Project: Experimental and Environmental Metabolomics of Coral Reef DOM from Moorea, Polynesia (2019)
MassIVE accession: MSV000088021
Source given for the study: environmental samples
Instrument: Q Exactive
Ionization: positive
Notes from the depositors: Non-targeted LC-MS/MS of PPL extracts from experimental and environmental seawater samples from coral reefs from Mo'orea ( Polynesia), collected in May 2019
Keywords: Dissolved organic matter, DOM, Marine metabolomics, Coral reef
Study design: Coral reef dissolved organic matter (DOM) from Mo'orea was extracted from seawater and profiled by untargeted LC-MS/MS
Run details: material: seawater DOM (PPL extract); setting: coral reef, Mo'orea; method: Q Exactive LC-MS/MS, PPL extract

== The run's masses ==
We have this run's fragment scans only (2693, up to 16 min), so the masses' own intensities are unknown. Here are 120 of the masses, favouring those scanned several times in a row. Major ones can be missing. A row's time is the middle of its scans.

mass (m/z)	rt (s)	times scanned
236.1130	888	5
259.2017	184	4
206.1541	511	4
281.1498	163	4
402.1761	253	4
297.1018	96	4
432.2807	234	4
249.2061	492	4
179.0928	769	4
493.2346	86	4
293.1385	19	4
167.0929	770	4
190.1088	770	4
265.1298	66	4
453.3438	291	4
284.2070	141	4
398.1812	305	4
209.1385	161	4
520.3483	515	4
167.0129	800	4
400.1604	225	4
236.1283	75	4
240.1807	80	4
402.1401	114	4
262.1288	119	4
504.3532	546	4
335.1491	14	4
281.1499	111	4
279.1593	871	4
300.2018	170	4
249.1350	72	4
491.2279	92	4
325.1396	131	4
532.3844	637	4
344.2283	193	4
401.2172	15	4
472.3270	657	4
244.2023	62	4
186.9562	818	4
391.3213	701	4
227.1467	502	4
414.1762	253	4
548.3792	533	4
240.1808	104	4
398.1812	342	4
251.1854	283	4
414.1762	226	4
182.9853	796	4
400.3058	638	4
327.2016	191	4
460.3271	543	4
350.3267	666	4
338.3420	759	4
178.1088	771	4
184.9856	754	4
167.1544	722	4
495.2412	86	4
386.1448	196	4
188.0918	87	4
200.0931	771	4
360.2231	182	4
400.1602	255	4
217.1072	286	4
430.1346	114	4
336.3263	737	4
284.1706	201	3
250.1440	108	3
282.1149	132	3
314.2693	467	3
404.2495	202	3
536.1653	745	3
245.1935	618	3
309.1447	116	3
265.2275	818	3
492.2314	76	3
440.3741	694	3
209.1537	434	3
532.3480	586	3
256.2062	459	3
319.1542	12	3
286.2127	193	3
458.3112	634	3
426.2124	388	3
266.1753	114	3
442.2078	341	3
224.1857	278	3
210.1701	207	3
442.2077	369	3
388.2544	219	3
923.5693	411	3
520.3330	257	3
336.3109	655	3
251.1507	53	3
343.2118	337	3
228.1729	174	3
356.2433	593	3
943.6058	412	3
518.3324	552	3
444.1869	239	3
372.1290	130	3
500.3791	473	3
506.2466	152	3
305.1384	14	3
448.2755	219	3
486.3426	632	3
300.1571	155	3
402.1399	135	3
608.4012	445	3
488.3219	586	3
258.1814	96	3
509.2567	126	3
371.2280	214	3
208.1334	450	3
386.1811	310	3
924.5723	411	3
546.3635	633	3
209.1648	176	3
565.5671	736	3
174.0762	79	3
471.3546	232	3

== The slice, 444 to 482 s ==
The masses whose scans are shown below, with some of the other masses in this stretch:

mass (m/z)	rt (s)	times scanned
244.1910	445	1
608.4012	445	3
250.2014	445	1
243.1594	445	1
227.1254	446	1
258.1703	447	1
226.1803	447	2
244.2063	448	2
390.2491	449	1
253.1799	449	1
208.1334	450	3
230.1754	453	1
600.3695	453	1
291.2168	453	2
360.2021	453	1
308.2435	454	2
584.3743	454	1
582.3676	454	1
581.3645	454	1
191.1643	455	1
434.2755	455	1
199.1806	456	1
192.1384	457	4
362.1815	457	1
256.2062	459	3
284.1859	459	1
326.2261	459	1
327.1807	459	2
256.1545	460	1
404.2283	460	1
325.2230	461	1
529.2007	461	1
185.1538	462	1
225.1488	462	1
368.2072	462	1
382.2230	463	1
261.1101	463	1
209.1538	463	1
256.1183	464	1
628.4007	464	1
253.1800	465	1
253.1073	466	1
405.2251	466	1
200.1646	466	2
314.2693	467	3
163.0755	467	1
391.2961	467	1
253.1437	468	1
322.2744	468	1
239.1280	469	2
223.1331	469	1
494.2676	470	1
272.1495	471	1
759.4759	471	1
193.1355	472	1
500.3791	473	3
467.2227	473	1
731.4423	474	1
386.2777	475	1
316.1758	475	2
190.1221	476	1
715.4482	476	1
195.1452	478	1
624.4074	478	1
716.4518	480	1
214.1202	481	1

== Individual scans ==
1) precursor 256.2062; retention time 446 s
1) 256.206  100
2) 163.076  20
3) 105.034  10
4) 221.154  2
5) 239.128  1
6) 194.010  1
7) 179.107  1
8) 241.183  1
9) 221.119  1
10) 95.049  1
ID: Best ion formula, uncertain: C18H26N+. May be an in-source fragment.

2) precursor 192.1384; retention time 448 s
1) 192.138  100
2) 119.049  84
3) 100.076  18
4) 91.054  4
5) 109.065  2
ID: DEET, CCN(CC)C(=O)c1cccc(C)c1; C12H17NO, [M+H]+. No standard was run. Likely class: Benzene and substituted derivatives.
Peak assignments:
  91.054 = C7H7+ (piece *c1cccc(C)c1)
  100.076 = C5H10NO+ (piece *C(=O)N(CC)CC)
  119.049 = C8H7O+ (piece *C(=O)c1cccc(C)c1)
  192.138 = C12H18NO+ precursor
Candidates for C12H17NO [M+H]+, with the chance of each:
  DEET, CCN(CC)C(=O)c1cccc(C)c1: 94%
  other: 6%

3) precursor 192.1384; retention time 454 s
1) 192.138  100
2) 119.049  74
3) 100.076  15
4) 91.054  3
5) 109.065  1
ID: DEET, CCN(CC)C(=O)c1cccc(C)c1; C12H17NO, [M+H]+. No standard was run. Likely class: Benzene and substituted derivatives.
Peak assignments:
  100.076 = C5H10NO+ (piece *C(=O)N(CC)CC)
  119.049 = C8H7O+ (piece *C(=O)c1cccc(C)c1)
  192.138 = C12H18NO+ precursor
Candidates for C12H17NO [M+H]+, with the chance of each:
  DEET, CCN(CC)C(=O)c1cccc(C)c1: 94%
  other: 6%

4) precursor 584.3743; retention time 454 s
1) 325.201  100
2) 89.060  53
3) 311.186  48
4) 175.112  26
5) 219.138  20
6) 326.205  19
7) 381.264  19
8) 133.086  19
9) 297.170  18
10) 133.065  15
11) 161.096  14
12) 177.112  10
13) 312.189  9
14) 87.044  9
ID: By mass alone: 133.086 C6H13O3+, 89.060 C4H9O2+, 87.044 C4H7O2+.

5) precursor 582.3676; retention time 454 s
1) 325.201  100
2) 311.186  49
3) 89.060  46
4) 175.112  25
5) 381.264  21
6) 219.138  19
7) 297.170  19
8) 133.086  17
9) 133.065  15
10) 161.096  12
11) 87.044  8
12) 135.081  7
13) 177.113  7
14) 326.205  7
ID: By mass alone: 135.081 C9H11O+, 133.086 C6H13O3+, 89.060 C4H9O2+, 87.044 C4H7O2+.

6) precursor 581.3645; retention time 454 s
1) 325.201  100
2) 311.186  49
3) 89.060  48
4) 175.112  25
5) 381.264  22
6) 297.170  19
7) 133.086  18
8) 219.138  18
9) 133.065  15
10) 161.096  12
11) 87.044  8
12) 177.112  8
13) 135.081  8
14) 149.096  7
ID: By mass alone: 149.096 C10H13O+, 135.081 C9H11O+, 133.086 C6H13O3+, 89.060 C4H9O2+, 87.044 C4H7O2+.

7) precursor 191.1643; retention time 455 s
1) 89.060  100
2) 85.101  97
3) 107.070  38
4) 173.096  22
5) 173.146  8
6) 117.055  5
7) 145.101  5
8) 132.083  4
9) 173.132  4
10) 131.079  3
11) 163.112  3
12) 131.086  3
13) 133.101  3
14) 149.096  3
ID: Ion C10H23O3+, likely [M+H]+ of C10H22O3; structure open. Likely class: Organooxygen compounds.
Peak assignments:
  85.101 = C6H13+ (C4H10O3 lost)
  89.060 = C4H9O2+ (C6H14O lost)
  107.070 = C4H11O3+ (C6H12 lost)
Candidates for C10H22O3 [M+H]+, with the chance of each:
  2-[2-(Hexyloxy)ethoxy]ethanol, CCCCCCOCCOCCO: 29%
  2-[2-(3-methylpentoxy)ethoxy]ethanol, CCC(C)CCOCCOCCO: 4%
  other: 67%

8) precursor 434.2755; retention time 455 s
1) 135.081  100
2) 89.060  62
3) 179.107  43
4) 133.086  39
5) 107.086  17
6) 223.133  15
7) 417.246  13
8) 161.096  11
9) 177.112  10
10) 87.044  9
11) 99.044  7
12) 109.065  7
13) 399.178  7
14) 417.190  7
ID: Ion C21H40NO8+, likely [M+NH4]+ of C21H36O8; structure open.
Peak assignments:
  87.044 = C4H7O2+
  89.060 = C4H9O2+
  99.044 = C5H7O2+
  107.086 = C8H11+
  109.065 = C7H9O+
  133.086 = C6H13O3+
  135.081 = C9H11O+
  161.096 = C11H13O+
  177.112 = C8H17O4+
  179.107 = C11H15O2+
  223.133 = C13H19O3+

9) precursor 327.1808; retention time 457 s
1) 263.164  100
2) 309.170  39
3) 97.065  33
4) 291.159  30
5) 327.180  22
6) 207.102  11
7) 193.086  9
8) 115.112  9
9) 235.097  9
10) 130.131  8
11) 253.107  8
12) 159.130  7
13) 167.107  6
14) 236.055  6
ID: Ion formula C17H27O6+; adduct and structure open.
Peak assignments:
  97.065 = C6H9O+
  115.112 = C7H15O+
  167.107 = C10H15O2+ (C7H12O4 lost)
  193.086 = C11H13O3+ (C6H14O3 lost)
  207.102 = C12H15O3+ (C5H12O3 lost)
  253.107 = C13H17O5+ (C4H10O lost)
  263.164 = C16H23O3+ (CH2O2 + H2O lost)
  291.159 = C17H23O4+ (2 H2O lost)
  309.170 = C17H25O5+ (H2O lost)
  327.180 = C17H27O6+ precursor

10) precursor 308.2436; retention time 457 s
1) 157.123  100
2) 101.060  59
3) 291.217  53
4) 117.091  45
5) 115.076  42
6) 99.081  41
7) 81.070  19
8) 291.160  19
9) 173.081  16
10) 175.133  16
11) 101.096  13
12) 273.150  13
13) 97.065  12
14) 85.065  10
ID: Ion C15H34NO5+, likely [M+NH4]+ of C15H30O5; structure open.
Peak assignments:
  81.070 = C6H9+
  85.065 = C5H9O+
  97.065 = C6H9O+
  99.081 = C6H11O+
  101.060 = C5H9O2+
  101.096 = C6H13O+
  115.076 = C6H11O2+
  117.091 = C6H13O2+ (C9H21NO3 lost)
  157.123 = C9H17O2+
  175.133 = C9H19O3+ (C6H15NO2 lost)
  291.217 = C15H31O5+ (NH3 lost)

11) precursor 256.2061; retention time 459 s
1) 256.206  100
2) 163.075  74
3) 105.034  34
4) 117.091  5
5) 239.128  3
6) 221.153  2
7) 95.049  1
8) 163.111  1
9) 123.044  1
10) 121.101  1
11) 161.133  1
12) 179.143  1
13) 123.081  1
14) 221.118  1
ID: Best ion formula, uncertain: C18H26N+. May be an in-source fragment. Some main peaks are unassigned, so the spectrum may be mixed.

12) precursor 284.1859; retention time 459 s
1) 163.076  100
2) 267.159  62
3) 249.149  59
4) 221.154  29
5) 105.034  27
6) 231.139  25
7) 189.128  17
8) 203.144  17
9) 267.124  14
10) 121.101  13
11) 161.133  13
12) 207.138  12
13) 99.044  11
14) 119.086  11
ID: Ion C15H26NO4+, likely [M+NH4]+ of C15H22O4; structure open.
Peak assignments:
  99.044 = C5H7O2+ (C10H19NO2 lost)
  105.034 = C7H5O+
  119.086 = C9H11+ (C6H15NO4 lost)
  121.101 = C9H13+ (C6H13NO4 lost)
  161.133 = C12H17+ (C3H9NO4 lost)
  189.128 = C13H17O+
  203.144 = C14H19O+
  207.138 = C13H19O2+ (C2H7NO2 lost)
  221.154 = C14H21O2+ (CH5NO2 lost)
  231.139 = C15H19O2+ (2 H2O + NH3 lost)
  249.149 = C15H21O3+ (H2O + NH3 lost)
  267.159 = C15H23O4+ (NH3 lost)

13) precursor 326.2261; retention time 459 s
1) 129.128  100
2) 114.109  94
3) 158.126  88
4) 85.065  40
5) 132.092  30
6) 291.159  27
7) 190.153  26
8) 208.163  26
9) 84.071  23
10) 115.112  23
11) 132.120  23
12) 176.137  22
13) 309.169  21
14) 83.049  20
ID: By mass alone: 129.128 C8H17O+, 85.065 C5H9O+, 83.049 C5H7O+.

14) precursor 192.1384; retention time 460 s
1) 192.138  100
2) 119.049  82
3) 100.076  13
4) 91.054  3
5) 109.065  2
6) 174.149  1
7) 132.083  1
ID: DEET, CCN(CC)C(=O)c1cccc(C)c1; C12H17NO, [M+H]+. No standard was run. Likely class: Benzene and substituted derivatives.
Peak assignments:
  100.076 = C5H10NO+ (piece *C(=O)N(CC)CC)
  119.049 = C8H7O+ (piece *C(=O)c1cccc(C)c1)
  192.138 = C12H18NO+ precursor
Candidates for C12H17NO [M+H]+, with the chance of each:
  DEET, CCN(CC)C(=O)c1cccc(C)c1: 94%
  other: 6%

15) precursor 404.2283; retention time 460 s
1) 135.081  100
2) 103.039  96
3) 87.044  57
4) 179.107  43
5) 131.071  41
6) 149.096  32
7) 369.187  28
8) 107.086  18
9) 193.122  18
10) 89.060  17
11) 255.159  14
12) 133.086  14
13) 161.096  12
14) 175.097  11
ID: Ion C19H34NO8+, likely [M+NH4]+ of C19H30O8; structure open.
Peak assignments:
  87.044 = C4H7O2+
  89.060 = C4H9O2+
  103.039 = C4H7O3+
  107.086 = C8H11+
  131.071 = C6H11O3+
  133.086 = C6H13O3+
  135.081 = C9H11O+
  149.096 = C10H13O+
  161.096 = C11H13O+
  175.097 = C8H15O4+
  179.107 = C11H15O2+
  193.122 = C12H17O2+
  255.159 = C14H23O4+ (C5H11NO4 lost)

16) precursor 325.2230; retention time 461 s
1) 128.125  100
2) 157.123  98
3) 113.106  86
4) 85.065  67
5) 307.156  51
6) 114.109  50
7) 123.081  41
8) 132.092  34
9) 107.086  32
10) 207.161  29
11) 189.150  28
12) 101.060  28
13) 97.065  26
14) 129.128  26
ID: Best ion formula, uncertain: C15H33O7+. The call may need more than this one scan.

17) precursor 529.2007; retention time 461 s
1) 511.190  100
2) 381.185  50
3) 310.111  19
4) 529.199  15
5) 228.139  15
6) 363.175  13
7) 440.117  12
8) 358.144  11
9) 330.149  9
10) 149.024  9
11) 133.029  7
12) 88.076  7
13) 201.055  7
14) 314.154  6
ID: Best ion formula, uncertain: C27H33N2O7S+.
Peak assignments:
  88.076 = C4H10NO+
  133.029 = C8H5O2+
  149.024 = C8H5O3+
  228.139 = C15H18NO+
  310.111 = C15H20NO4S+
  314.154 = C22H20NO+
  330.149 = C22H20NO2+ (C5H13NO5S lost)
  358.144 = C23H20NO3+
  363.175 = C19H27N2O3S+ (C8H6O4 lost)
  381.185 = C19H29N2O4S+ (C8H4O3 lost)
  440.117 = C23H22NO6S+ (C4H11NO lost)
  511.190 = C27H31N2O6S+ (H2O lost)
  529.199 = C27H33N2O7S+ precursor
Candidates for C27H32N2O7S [M+H]+, with the chance of each:
  O=S(=O)([O-])c1cccc(C(=C2C=CC(=[N+](CCO)CCO)C=C2)c2ccc(N(CCO)CCO)cc2)c1: 12%
  other: 88%

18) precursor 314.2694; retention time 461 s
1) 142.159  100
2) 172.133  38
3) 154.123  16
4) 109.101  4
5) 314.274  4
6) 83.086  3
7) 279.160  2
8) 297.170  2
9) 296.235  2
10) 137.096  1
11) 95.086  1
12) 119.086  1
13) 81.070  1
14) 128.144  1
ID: Ion formula C18H36NO3+; adduct and structure open.
Peak assignments:
  109.101 = C8H13+
  142.159 = C9H20N+ (C9H16O3 lost)
  154.123 = C9H16NO+ (C9H20O2 lost)
  172.133 = C9H18NO2+ (C9H18O lost)

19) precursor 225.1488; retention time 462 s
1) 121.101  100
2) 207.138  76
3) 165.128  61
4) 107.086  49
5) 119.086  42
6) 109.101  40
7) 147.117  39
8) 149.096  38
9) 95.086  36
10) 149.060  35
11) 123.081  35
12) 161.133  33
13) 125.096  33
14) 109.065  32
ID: Ion C13H21O3+, likely [M+H]+ of C13H20O3; structure open.
Peak assignments:
  95.086 = C7H11+ (C6H10O3 lost)
  107.086 = C8H11+ (C5H10O3 lost)
  109.065 = C7H9O+ (C6H12O2 lost)
  109.101 = C8H13+ (C5H8O3 lost)
  119.086 = C9H11+ (C4H10O3 lost)
  121.101 = C9H13+ (C4H8O3 lost)
  123.081 = C8H11O+ (C5H10O2 lost)
  125.096 = C8H13O+ (C5H8O2 lost)
  147.117 = C11H15+ (C2H6O3 lost)
  149.096 = C10H13O+ (C3H8O2 lost)
  161.133 = C12H17+ (CH2O2 + H2O lost)
  165.128 = C11H17O+ (C2H4O2 lost)
  207.138 = C13H19O2+ (H2O lost)

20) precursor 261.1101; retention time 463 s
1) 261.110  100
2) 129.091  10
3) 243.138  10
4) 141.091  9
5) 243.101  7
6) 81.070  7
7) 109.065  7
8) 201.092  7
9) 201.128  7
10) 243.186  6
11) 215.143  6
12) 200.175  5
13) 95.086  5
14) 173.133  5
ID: Ion C13H18NaO4+, likely [M+Na]+ of C13H18O4; structure open. A better scan would help confirm this.
Peak assignments:
  81.070 = C6H9+ (C7H9NaO4 lost)
  95.086 = C7H11+ (C6H7NaO4 lost)
  109.065 = C7H9O+ (C6H9NaO3 lost)
  129.091 = C7H13O2+ (C6H5NaO2 lost)
  141.091 = C8H13O2+ (C5H5NaO2 lost)
  201.092 = C13H13O2+
  261.110 = C13H18NaO4+ precursor

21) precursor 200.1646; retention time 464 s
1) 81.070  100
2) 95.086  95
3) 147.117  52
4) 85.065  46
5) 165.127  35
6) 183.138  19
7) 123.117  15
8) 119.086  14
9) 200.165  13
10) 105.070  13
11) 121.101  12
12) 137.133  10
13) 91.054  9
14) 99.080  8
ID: Ion formula C11H22NO2+; adduct and structure open.
Peak assignments:
  81.070 = C6H9+ (C5H13NO2 lost)
  85.065 = C5H9O+ (C6H13NO lost)
  91.054 = C7H7+
  95.086 = C7H11+ (C4H11NO2 lost)
  99.080 = C6H11O+ (C5H11NO lost)
  105.070 = C8H9+
  119.086 = C9H11+
  121.101 = C9H13+
  123.117 = C9H15+ (C2H7NO2 lost)
  137.133 = C10H17+ (CH5NO2 lost)
  147.117 = C11H15+ (2 H2O + NH3 lost)
  165.127 = C11H17O+ (H2O + NH3 lost)
  183.138 = C11H19O2+ (NH3 lost)
  200.165 = C11H22NO2+ precursor

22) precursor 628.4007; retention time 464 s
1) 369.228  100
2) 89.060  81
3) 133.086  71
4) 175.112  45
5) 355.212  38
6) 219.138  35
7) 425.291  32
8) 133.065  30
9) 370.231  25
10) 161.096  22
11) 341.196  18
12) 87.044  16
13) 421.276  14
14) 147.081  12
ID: By mass alone: 133.086 C6H13O3+, 89.060 C4H9O2+, 87.044 C4H7O2+.

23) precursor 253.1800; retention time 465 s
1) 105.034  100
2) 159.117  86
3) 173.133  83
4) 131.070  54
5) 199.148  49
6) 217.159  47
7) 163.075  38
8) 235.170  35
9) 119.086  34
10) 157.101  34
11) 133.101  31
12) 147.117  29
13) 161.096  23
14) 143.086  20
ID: Ion C15H25O3+, likely [M+H]+ of C15H24O3; structure open.
Peak assignments:
  105.034 = C7H5O+
  119.086 = C9H11+ (C6H14O3 lost)
  131.070 = C6H11O3+ (C9H14 lost)
  133.101 = C10H13+ (C5H12O3 lost)
  147.117 = C11H15+ (C4H10O3 lost)
  157.101 = C12H13+
  159.117 = C12H15+
  173.133 = C13H17+
  199.148 = C15H19+ (3 H2O lost)
  217.159 = C15H21O+ (2 H2O lost)
  235.170 = C15H23O2+ (H2O lost)

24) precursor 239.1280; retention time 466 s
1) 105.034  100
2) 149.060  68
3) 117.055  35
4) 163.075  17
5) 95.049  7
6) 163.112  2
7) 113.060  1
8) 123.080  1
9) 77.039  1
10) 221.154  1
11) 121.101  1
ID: Ion C13H19O4+, likely [M+H]+ of C13H18O4; structure open. Likely class: Benzene and substituted derivatives.
Peak assignments:
  95.049 = C6H7O+ (C7H12O3 lost)
  105.034 = C7H5O+ (C6H14O3 lost)
  117.055 = C5H9O3+ (C8H10O lost)
  149.060 = C9H9O2+ (C4H10O2 lost)
  163.075 = C10H11O2+ (C3H8O2 lost)

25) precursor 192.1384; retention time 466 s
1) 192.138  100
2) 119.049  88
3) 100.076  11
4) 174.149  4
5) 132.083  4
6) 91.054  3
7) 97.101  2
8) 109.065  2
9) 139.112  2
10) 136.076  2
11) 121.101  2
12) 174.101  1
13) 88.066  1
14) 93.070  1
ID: [M+H]+ of C12H17NO; best candidate, uncertain: DEET, CCN(CC)C(=O)c1cccc(C)c1.
Peak assignments:
  100.076 = C5H10NO+ (C7H8 lost)
  119.049 = C8H7O+ (C4H11N lost)
  192.138 = C12H18NO+ precursor
Candidates for C12H17NO [M+H]+, with the chance of each:
  DEET, CCN(CC)C(=O)c1cccc(C)c1: 58%
  N,N-diethyl-4-methylbenzamide, CCN(CC)C(=O)c1ccc(C)cc1: 6%
  N,N-diethyl-2-methylbenzamide, CCN(CC)C(=O)c1ccccc1C: 4%
  other: 32%

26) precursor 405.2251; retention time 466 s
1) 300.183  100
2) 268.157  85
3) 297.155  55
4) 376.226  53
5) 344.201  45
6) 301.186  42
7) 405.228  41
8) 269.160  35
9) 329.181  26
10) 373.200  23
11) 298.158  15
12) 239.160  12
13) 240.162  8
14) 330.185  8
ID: No annotation.

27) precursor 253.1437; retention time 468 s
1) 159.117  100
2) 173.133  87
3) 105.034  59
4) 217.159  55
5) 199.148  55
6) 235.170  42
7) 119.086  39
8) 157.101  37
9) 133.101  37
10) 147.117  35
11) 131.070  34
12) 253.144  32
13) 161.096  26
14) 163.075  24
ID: Ion C14H21O4+, likely [M+H]+ of C14H20O4; structure open.
Peak assignments:
  105.034 = C7H5O+ (C7H16O3 lost)
  119.086 = C9H11+ (C5H10O4 lost)
  131.070 = C6H11O3+ (C8H10O lost)
  133.101 = C10H13+ (C4H8O4 lost)
  147.117 = C11H15+ (C3H6O4 lost)
  157.101 = C12H13+
  159.117 = C12H15+ (C2H6O4 lost)
  161.096 = C11H13O+ (C3H8O3 lost)
  163.075 = C10H11O2+ (C4H10O2 lost)
  173.133 = C13H17+ (CH4O4 lost)
  253.144 = C14H21O4+ precursor

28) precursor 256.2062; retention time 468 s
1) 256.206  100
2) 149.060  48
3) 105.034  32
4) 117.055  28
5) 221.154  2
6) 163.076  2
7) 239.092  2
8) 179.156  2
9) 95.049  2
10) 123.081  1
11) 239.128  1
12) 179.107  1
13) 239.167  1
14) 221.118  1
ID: Best ion formula, uncertain: C18H26N+. May be an in-source fragment. Some main peaks are unassigned, so the spectrum may be mixed.

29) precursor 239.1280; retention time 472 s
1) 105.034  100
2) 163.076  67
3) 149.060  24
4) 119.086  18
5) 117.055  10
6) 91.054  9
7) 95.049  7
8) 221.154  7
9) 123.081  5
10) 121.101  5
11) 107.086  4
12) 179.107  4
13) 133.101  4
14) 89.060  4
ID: Ion C13H19O4+, likely [M+H]+ of C13H18O4; structure open.
Peak assignments:
  91.054 = C7H7+ (C6H12O4 lost)
  95.049 = C6H7O+ (C7H12O3 lost)
  105.034 = C7H5O+ (C6H14O3 lost)
  107.086 = C8H11+ (C5H8O4 lost)
  117.055 = C5H9O3+ (C8H10O lost)
  119.086 = C9H11+ (C4H8O4 lost)
  121.101 = C9H13+ (C4H6O4 lost)
  123.081 = C8H11O+ (C5H8O3 lost)
  149.060 = C9H9O2+ (C4H10O2 lost)
  163.076 = C10H11O2+ (C3H8O2 lost)
  179.107 = C11H15O2+ (C2H4O2 lost)

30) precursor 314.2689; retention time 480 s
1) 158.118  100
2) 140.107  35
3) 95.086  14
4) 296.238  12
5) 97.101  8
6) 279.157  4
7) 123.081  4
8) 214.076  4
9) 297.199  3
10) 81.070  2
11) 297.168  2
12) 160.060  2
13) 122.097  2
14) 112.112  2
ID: Ion formula C18H36NO3+; adduct and structure open.
Peak assignments:
  95.086 = C7H11+
  97.101 = C7H13+
  140.107 = C8H14NO+ (C10H22O2 lost)
  158.118 = C8H16NO2+ (C10H20O lost)

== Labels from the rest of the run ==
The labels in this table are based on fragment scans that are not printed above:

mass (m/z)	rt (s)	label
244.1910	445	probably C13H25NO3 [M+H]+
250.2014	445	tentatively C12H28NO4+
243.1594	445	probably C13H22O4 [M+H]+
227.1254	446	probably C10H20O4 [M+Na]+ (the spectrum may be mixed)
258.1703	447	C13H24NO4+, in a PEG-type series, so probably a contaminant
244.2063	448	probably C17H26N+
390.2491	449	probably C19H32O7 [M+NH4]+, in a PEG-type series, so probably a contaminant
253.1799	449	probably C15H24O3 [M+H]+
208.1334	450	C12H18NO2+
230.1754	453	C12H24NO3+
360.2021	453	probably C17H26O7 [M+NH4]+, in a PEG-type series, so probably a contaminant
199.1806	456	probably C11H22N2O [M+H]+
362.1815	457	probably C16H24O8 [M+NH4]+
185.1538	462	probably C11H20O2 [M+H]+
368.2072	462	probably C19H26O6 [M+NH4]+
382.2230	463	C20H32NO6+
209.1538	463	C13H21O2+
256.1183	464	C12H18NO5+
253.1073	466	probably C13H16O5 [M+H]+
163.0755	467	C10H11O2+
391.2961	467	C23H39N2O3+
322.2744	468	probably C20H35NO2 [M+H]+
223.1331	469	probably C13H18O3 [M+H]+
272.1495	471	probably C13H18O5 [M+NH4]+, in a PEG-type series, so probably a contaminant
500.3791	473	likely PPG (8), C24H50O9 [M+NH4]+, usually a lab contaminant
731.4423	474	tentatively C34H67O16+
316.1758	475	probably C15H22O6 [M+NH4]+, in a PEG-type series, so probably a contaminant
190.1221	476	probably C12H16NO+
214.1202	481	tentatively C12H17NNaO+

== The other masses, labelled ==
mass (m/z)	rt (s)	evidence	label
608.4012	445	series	likely a PEG-type polymer or detergent, in a series with steps of C2H4O
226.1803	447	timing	probably [M+H-H2O]+ of the molecule that gives 244.1910 (C13H25NO3)
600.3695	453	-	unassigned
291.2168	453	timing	probably [M+H]+ of the molecule that gives 308.2435 (C15H30O5)
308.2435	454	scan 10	probably C15H30O5 [M+NH4]+
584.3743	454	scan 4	unassigned
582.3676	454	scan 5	unassigned
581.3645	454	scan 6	unassigned
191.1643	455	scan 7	probably C10H22O3 [M+H]+
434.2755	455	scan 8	probably C21H36O8 [M+NH4]+, in a PEG-type series, so probably a contaminant
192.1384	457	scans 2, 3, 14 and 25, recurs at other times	DEET, C12H17NO [M+H]+ (perhaps background, or a peak's tail)
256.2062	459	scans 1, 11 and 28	tentatively C18H26N+
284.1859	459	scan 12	probably C15H22O4 [M+NH4]+
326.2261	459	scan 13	unassigned
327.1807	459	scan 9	C17H27O6+
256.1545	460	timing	probably [M+NH4]+ of the molecule that gives 261.1101 (C13H18O4)
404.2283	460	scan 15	probably C19H30O8 [M+NH4]+, in a PEG-type series, so probably a contaminant
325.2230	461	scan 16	tentatively C15H33O7+
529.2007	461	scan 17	tentatively C27H33N2O7S+
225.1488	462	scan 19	probably C13H20O3 [M+H]+
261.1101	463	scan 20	probably C13H18O4 [M+Na]+
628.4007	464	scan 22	unassigned
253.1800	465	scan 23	probably C15H24O3 [M+H]+
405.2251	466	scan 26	unassigned
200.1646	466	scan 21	C11H22NO2+
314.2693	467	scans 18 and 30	C18H36NO3+
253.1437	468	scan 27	probably C14H20O4 [M+H]+
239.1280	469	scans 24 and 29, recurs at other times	probably C13H18O4 [M+H]+ (perhaps background, or a peak's tail)
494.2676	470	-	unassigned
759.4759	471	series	likely a PEG-type polymer or detergent, in a series with steps of C2H4O
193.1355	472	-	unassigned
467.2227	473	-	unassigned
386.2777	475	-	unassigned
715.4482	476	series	likely a PEG-type polymer or detergent, in a series with steps of C2H4O
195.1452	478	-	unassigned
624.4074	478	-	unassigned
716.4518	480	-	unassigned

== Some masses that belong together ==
- At 445 s, 2 masses probably come from one molecule, C13H25NO3: 244.1910 [M+H]+ and 226.1803 [M+H-H2O]+.
- At 454 s, 2 masses probably come from one molecule, C15H30O5: 308.2435 [M+NH4]+ and 291.2168 [M+H]+.
- At 463 s, 2 masses probably come from one molecule, C13H18O4: 261.1101 [M+Na]+ and 256.1545 [M+NH4]+.